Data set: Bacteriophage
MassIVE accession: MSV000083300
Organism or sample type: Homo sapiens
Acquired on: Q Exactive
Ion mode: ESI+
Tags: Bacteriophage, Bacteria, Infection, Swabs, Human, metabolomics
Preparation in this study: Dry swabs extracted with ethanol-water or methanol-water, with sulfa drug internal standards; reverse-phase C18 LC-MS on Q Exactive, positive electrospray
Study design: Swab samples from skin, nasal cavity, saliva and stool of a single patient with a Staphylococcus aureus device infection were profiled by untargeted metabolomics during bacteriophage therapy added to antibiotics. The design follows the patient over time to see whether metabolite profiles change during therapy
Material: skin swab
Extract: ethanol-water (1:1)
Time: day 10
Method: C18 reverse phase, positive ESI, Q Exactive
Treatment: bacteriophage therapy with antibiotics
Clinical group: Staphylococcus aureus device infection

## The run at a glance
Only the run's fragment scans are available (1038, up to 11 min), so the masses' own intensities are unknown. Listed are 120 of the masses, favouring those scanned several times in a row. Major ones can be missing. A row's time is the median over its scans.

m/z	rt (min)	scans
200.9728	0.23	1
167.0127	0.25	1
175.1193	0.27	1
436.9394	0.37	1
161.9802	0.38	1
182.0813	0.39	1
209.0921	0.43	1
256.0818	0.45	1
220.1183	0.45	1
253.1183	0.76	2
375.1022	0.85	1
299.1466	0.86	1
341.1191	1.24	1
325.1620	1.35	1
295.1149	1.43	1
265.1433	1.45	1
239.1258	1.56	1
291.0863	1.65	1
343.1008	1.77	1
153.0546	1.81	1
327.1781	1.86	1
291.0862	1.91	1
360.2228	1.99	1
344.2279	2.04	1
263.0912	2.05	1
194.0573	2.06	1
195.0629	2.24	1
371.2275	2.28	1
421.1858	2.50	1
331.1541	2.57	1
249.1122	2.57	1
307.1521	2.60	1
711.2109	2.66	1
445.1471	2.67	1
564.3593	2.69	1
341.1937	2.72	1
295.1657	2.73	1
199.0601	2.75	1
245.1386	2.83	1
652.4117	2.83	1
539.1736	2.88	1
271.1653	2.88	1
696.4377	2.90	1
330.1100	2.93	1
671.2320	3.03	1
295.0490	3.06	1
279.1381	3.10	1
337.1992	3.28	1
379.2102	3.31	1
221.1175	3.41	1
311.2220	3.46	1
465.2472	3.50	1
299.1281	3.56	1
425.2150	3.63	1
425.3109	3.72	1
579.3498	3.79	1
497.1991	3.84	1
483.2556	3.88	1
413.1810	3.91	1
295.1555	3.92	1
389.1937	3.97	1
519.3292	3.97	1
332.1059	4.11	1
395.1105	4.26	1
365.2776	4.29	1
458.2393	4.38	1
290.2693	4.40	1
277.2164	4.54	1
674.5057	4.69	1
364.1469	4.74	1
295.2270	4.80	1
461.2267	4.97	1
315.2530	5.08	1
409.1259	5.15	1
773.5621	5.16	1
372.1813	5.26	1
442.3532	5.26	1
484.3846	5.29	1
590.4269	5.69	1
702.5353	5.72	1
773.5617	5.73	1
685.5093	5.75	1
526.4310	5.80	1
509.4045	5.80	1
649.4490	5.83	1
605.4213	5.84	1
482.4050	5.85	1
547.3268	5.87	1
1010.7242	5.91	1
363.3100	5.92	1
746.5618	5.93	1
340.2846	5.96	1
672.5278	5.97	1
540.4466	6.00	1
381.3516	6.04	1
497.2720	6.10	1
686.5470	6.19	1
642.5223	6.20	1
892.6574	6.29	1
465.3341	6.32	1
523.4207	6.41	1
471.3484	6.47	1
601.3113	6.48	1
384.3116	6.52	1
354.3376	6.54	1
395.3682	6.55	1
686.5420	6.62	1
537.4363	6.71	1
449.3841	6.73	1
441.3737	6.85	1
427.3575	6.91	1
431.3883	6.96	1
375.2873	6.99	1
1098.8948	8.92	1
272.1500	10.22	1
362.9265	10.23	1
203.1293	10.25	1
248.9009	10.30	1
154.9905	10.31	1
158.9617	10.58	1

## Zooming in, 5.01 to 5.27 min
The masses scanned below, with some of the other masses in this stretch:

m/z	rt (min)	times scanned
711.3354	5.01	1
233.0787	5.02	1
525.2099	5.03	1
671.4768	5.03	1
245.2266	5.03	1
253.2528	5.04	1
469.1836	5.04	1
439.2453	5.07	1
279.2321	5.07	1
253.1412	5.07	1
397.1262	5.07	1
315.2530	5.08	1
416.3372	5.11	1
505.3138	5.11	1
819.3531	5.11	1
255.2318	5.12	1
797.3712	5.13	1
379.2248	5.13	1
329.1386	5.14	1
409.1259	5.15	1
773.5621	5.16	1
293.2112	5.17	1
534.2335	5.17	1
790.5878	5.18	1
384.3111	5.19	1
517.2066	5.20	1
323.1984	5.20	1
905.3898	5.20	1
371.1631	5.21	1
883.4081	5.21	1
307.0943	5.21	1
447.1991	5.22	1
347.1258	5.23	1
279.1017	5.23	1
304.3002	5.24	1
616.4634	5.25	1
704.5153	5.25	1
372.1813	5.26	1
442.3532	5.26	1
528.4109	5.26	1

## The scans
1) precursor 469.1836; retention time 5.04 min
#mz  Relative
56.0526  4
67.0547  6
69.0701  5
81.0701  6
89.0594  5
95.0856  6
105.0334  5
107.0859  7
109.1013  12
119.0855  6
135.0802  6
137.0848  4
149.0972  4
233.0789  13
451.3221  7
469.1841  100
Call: Tentative composition C24H30NaO8+.
Annotated peaks: 67.0547 = C5H7+; 69.0701 = C5H9+; 81.0701 = C6H9+; 89.0594 = C4H9O2+; 95.0856 = C7H11+; 105.0334 = C7H5O+; 107.0859 = C8H11+; 109.1013 = C8H13+; 119.0855 = C9H11+; 135.0802 = C9H11O+; 149.0972 = C10H13O+; 233.0789 = C11H14NaO4+; 469.1841 = precursor

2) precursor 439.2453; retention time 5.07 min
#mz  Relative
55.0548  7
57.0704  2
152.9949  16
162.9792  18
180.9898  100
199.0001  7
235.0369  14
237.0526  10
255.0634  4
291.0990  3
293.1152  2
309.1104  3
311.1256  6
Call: C20H40O8P+; most likely C20H39O8P as [M+H]+. No structure assigned.
Structure candidates for C20H39O8P [M+H]+, most likely first: CCCCOC(=O)C(CC(=O)OCCCCO)P(=O)(OCCCC)OCCCC (in silico) (0.12); CCCCOC(=O)C(CC(=O)OCC(O)CC)P(=O)(OCCCC)OCCCC (in silico) (0.03); none of these (0.85)
Annotated peaks: 55.0548 = C4H7+; 152.9949 = C3H6O5P+; 162.9792 = C4H4O5P+; 180.9898 = C4H6O6P+; 199.0001 = C4H8O7P+; 235.0369 = C8H12O6P+; 237.0526 = C8H14O6P+; 311.1256 = C12H24O7P+ (loss of C8H16O)

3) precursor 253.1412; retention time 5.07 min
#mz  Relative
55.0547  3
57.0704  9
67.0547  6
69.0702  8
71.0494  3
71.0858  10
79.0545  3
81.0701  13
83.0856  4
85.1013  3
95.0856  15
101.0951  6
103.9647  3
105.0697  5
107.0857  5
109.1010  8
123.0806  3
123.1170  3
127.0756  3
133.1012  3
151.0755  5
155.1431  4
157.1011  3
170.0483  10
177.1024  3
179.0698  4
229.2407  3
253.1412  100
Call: C12H22NaO4+; most likely C12H22O4 as [M+Na]+. No structure assigned.
Structure candidates for C12H22O4 [M+Na]+, most likely first: 10-ethoxy-10-oxodecanoic acid, CCOC(=O)CCCCCCCCC(=O)O (0.18); Dodecanedioic acid, O=C(O)CCCCCCCCCCC(=O)O (0.05); none of these (0.77)
Annotated peaks: 55.0547 = C4H7+ (loss of C8H15NaO4); 57.0704 = C4H9+ (loss of C8H13NaO4); 67.0547 = C5H7+ (loss of C7H15NaO4); 69.0702 = C5H9+ (loss of C7H13NaO4); 71.0494 = C4H7O+ (loss of C8H15NaO3); 71.0858 = C5H11+ (loss of C7H11NaO4); 79.0545 = C6H7+; 81.0701 = C6H9+ (loss of C6H13NaO4); 83.0856 = C6H11+ (loss of C6H11NaO4); 85.1013 = C6H13+ (loss of C6H9NaO4); 95.0856 = C7H11+ (loss of C5H11NaO4); 105.0697 = C8H9+; 107.0857 = C8H11+; 109.1010 = C8H13+ (loss of C4H9NaO4); 123.0806 = C8H11O+; 123.1170 = C9H15+ (loss of C3H7NaO4); 127.0756 = C7H11O2+ (loss of C5H11NaO2); 133.1012 = C10H13+; 151.0755 = C9H11O2+; 155.1431 = C10H19O+ (loss of C2H3NaO3); 157.1011 = C12H13+; 253.1412 = precursor

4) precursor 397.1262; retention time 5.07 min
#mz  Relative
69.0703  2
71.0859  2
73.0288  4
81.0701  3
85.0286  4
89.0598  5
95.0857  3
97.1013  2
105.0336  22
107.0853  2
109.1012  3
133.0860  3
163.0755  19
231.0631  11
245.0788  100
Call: C20H22NaO7+; most likely C20H22O7 as [M+Na]+. No structure assigned.
Annotated peaks: 85.0286 = C4H5O2+; 89.0598 = C4H9O2+; 105.0336 = C7H5O+; 163.0755 = C10H11O2+; 231.0631 = C11H12NaO4+ (loss of C9H10O3); 245.0788 = C12H14NaO4+ (loss of C8H8O3)

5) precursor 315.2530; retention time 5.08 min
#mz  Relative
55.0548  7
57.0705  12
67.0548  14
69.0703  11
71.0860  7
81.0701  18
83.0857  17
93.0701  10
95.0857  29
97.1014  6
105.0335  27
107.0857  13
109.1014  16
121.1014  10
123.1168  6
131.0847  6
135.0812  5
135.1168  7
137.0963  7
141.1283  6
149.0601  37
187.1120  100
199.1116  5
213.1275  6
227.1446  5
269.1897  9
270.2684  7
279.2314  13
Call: Ion formula C18H35O4+; adduct and structure open.
Annotated peaks: 55.0548 = C4H7+; 57.0705 = C4H9+; 67.0548 = C5H7+; 69.0703 = C5H9+; 71.0860 = C5H11+; 81.0701 = C6H9+; 83.0857 = C6H11+; 93.0701 = C7H9+; 95.0857 = C7H11+; 97.1014 = C7H13+; 105.0335 = C7H5O+; 107.0857 = C8H11+; 109.1014 = C8H13+; 121.1014 = C9H13+; 123.1168 = C9H15+ (loss of C9H20O4); 131.0847 = C10H11+; 135.0812 = C9H11O+; 135.1168 = C10H15+; 137.0963 = C9H13O+; 141.1283 = C9H17O+ (loss of C9H18O3); 279.2314 = C18H31O2+ (loss of 2 H2O)

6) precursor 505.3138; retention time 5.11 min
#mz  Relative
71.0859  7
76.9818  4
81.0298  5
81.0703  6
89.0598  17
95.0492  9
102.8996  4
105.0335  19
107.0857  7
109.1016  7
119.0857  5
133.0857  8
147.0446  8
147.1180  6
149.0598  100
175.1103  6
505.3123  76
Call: Ion formula C27H46NaO7+; adduct and structure open. This ion alone may not settle the call.
Annotated peaks: 71.0859 = C5H11+; 81.0703 = C6H9+; 95.0492 = C6H7O+; 105.0335 = C7H5O+; 107.0857 = C8H11+; 109.1016 = C8H13+; 119.0857 = C9H11+; 147.0446 = C9H7O2+; 147.1180 = C11H15+; 149.0598 = C9H9O2+; 175.1103 = C10H16NaO+; 505.3123 = precursor

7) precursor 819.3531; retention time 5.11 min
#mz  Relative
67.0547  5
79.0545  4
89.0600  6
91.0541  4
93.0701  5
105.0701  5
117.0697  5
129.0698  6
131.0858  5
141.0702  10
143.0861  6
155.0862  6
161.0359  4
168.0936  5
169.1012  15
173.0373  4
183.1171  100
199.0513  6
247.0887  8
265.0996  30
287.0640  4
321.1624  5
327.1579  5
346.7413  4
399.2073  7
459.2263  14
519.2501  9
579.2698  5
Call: Low-mass fragments fit 169.1012 C13H13+, 155.0862 C12H11+, 143.0861 C11H11+, 141.0702 C11H9+, 129.0698 C10H9+, 105.0701 C8H9+, 89.0600 C4H9O2+.

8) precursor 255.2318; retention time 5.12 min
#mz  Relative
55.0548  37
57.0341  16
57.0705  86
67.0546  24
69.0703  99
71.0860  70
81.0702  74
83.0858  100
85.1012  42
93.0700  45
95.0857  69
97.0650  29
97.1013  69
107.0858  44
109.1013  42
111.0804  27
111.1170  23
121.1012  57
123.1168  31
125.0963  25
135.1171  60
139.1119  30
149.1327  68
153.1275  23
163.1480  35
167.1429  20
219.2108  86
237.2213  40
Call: Ion formula C16H31O2+; adduct and structure open.
Annotated peaks: 55.0548 = C4H7+; 57.0341 = C3H5O+ (loss of C13H26O); 57.0705 = C4H9+ (loss of C12H22O2); 67.0546 = C5H7+ (loss of C11H24O2); 69.0703 = C5H9+ (loss of C11H22O2); 71.0860 = C5H11+ (loss of C11H20O2); 81.0702 = C6H9+ (loss of C10H22O2); 83.0858 = C6H11+ (loss of C10H20O2); 85.1012 = C6H13+ (loss of C10H18O2); 93.0700 = C7H9+; 95.0857 = C7H11+ (loss of C9H20O2); 97.0650 = C6H9O+ (loss of C10H22O); 97.1013 = C7H13+ (loss of C9H18O2); 107.0858 = C8H11+; 109.1013 = C8H13+ (loss of C8H18O2); 111.0804 = C7H11O+ (loss of C9H20O); 111.1170 = C8H15+ (loss of C8H16O2); 121.1012 = C9H13+; 123.1168 = C9H15+ (loss of C7H16O2); 125.0963 = C8H13O+ (loss of C8H18O); 135.1171 = C10H15+; 139.1119 = C9H15O+ (loss of C7H16O); 153.1275 = C10H17O+ (loss of C6H14O); 167.1429 = C11H19O+ (loss of C5H12O); 219.2108 = C16H27+ (loss of 2 H2O); 237.2213 = C16H29O+ (loss of H2O)

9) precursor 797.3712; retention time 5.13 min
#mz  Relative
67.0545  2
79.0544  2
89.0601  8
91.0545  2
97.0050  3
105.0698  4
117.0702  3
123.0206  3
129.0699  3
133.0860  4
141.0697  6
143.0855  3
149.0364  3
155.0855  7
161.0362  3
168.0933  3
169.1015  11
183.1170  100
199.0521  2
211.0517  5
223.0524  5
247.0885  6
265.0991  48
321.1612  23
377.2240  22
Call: Low-mass fragments fit 169.1015 C13H13+, 155.0855 C12H11+, 141.0697 C11H9+, 89.0601 C4H9O2+.

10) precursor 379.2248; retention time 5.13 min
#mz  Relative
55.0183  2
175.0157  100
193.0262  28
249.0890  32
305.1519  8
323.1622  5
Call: Candidate ion formulas, none certain: C18H36O6P+, score 0.69; C23H32NaO3+, score 0.11. If right, neutral C18H35O6P, [M+H]+. Assuming C18H36O6P+: assigned product ions: 323.1622 C14H28O6P+, 305.1519 C14H26O5P+, 249.0890 C10H18O5P+, 193.0262 C6H10O5P+, 175.0157 C6H8O4P+.

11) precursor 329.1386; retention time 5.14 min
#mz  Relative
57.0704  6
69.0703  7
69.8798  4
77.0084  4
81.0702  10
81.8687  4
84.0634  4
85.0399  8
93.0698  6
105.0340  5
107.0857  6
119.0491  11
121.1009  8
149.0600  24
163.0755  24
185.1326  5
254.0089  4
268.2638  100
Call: Ion formula C19H21O5+; adduct and structure open. This scan alone may not settle the call.

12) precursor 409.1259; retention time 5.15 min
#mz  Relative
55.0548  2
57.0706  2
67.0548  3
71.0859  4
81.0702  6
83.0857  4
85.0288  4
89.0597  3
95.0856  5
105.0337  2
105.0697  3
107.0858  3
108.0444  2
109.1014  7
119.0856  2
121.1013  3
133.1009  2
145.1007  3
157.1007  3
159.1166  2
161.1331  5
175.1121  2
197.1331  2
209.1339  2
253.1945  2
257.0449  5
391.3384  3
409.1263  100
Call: Tentative composition C21H22NaO7+. This scan alone may not settle the call.
Annotated peaks: 55.0548 = C4H7+; 57.0706 = C4H9+; 67.0548 = C5H7+; 71.0859 = C5H11+; 81.0702 = C6H9+; 83.0857 = C6H11+; 85.0288 = C4H5O2+; 89.0597 = C4H9O2+; 95.0856 = C7H11+; 105.0337 = C7H5O+; 105.0697 = C8H9+; 107.0858 = C8H11+; 109.1014 = C8H13+; 119.0856 = C9H11+; 121.1013 = C9H13+; 133.1009 = C10H13+; 145.1007 = C11H13+; 157.1007 = C12H13+; 159.1166 = C12H15+; 161.1331 = C12H17+; 175.1121 = C12H15O+; 197.1331 = C15H17+; 257.0449 = C14H9O5+ (loss of C7H13NaO2); 409.1263 = precursor

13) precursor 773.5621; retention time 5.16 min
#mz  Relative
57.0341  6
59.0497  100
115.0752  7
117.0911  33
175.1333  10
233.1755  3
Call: Likely CC(O)COC(C)COC(C)COC(C)COC(C)COC(C)COC(C)COC(C)COC(C)COC(C)COC(C)COC(C)COC(C)CO (C39H80O14, [M+H]+).
Structure candidates for C39H80O14 [M+H]+, most likely first: CC(O)COC(C)COC(C)COC(C)COC(C)COC(C)COC(C)COC(C)COC(C)COC(C)COC(C)COC(C)COC(C)CO (0.77); none of these (0.23)
Annotated peaks: 57.0341 = C3H5O+; 59.0497 = C3H7O+; 115.0752 = C6H11O2+; 117.0911 = C6H13O2+; 175.1333 = C9H19O3+

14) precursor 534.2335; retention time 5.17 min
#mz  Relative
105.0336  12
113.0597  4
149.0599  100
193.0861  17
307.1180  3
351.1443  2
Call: C27H36NO10+; most likely C27H32O10 as [M+NH4]+. No structure assigned. Class: Benzene and substituted derivatives.
Structure candidates for C27H32O10 [M+NH4]+, most likely first: O=C(CCCC(=O)OCCOCCOC(=O)c1ccccc1)OCCOCCOC(=O)c1ccccc1 (in silico) (0.20); none of these (0.80)
Annotated peaks: 105.0336 = C7H5O+; 113.0597 = C6H9O2+; 149.0599 = C9H9O2+; 193.0861 = C11H13O3+

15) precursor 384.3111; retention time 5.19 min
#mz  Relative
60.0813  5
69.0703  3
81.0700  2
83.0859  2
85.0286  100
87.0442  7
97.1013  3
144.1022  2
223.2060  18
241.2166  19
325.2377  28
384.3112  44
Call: Lipid: CAR 15:1 (C22H41NO4, [M+H]+).
Annotated peaks: 60.0813 = C3H10N+; 85.0286 = C4H5O2+; 87.0442 = C4H7O2+; 223.2060 = C15H27O+ (loss of C7H15NO3); 241.2166 = C15H29O2+ (loss of C7H13NO2); 325.2377 = C19H33O4+ (loss of C3H9N); 384.3112 = precursor

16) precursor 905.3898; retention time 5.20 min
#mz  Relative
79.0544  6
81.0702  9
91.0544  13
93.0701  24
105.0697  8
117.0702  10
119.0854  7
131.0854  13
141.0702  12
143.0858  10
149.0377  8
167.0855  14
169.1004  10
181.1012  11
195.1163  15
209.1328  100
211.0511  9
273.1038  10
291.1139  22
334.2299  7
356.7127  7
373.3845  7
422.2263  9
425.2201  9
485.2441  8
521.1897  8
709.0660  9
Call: Low-mass fragments fit 143.0858 C11H11+, 141.0702 C11H9+, 131.0854 C10H11+, 119.0854 C9H11+, 117.0702 C9H9+, 105.0697 C8H9+, 93.0701 C7H9+, 91.0544 C7H7+, 81.0702 C6H9+, 79.0544 C6H7+.

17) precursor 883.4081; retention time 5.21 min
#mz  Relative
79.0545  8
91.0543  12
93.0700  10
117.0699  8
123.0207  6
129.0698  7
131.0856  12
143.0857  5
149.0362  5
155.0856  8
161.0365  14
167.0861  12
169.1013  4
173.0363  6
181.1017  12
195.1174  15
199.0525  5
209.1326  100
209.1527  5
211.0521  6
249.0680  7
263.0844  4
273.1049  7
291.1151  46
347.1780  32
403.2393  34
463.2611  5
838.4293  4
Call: Low-mass fragments fit 167.0861 C13H11+, 155.0856 C12H11+, 143.0857 C11H11+, 131.0856 C10H11+, 129.0698 C10H9+, 117.0699 C9H9+, 93.0700 C7H9+, 91.0543 C7H7+, 79.0545 C6H7+.

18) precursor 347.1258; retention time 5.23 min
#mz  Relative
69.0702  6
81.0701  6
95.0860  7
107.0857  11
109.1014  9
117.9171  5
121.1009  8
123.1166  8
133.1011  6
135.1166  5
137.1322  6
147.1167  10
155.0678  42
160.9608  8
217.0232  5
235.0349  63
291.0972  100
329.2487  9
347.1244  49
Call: Low-mass fragments fit 147.1167 C11H15+, 137.1322 C10H17+, 135.1166 C10H15+, 133.1011 C10H13+, 123.1166 C9H15+, 121.1009 C9H13+, 109.1014 C8H13+, 107.0857 C8H11+, 95.0860 C7H11+, 81.0701 C6H9+, 69.0702 C5H9+.

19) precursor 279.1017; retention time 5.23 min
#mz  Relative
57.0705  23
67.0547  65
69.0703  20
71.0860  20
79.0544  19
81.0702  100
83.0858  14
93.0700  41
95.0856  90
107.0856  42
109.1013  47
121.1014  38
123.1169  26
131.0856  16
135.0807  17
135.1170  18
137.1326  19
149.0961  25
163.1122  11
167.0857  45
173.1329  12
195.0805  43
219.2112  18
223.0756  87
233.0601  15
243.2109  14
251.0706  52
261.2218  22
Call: C18H15O3+; most likely C18H14O3 as [M+H]+. No structure assigned.

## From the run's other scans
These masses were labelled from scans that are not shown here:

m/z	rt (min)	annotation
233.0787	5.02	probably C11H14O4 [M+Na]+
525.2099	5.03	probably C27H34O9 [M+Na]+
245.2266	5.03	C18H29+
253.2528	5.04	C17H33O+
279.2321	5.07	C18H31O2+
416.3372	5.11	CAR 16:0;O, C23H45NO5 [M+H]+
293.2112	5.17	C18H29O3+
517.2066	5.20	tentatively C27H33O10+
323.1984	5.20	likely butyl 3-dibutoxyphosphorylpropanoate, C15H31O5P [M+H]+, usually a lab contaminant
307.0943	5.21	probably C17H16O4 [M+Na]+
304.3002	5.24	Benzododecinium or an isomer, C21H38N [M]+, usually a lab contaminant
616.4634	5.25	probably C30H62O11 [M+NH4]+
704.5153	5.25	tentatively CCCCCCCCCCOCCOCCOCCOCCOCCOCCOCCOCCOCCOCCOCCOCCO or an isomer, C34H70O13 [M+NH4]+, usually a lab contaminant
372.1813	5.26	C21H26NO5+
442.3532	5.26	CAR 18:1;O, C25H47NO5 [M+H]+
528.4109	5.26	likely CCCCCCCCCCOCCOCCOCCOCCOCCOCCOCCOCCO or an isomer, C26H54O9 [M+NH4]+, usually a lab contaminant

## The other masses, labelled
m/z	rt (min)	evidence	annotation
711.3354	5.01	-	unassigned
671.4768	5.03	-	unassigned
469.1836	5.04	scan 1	tentatively C24H30NaO8+
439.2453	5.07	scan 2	probably C20H39O8P [M+H]+
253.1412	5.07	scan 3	probably C12H22O4 [M+Na]+
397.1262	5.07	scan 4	probably C20H22O7 [M+Na]+
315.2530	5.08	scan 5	C18H35O4+
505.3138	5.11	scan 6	probably C27H46NaO7+
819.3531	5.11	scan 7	unassigned
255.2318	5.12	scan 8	C16H31O2+
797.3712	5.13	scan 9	unassigned
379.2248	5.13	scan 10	unassigned
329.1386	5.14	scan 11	probably C19H21O5+
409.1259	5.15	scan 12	tentatively C21H22NaO7+
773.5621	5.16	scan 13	likely CC(O)COC(C)COC(C)COC(C)COC(C)COC(C)COC(C)COC(C)COC(C)COC(C)COC(C)COC(C)COC(C)CO, C39H80O14 [M+H]+, usually a lab contaminant
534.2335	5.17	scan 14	probably C27H32O10 [M+NH4]+
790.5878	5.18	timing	probably [M+NH4]+ of the molecule that gives 773.5621 (C39H80O14), usually a lab contaminant
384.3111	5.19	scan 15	CAR 15:1, C22H41NO4 [M+H]+
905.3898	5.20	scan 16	unassigned
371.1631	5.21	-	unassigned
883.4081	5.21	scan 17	unassigned
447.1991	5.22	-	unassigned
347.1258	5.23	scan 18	unassigned
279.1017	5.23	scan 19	probably C18H14O3 [M+H]+

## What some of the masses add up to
- At 5.16 min, 2 masses probably come from one molecule, likely CC(O)COC(C)COC(C)COC(C)COC(C)COC(C)COC(C)COC(C)COC(C)COC(C)COC(C)COC(C)COC(C)CO (C39H80O14), usually a lab contaminant: 773.5621 [M+H]+ and 790.5878 [M+NH4]+.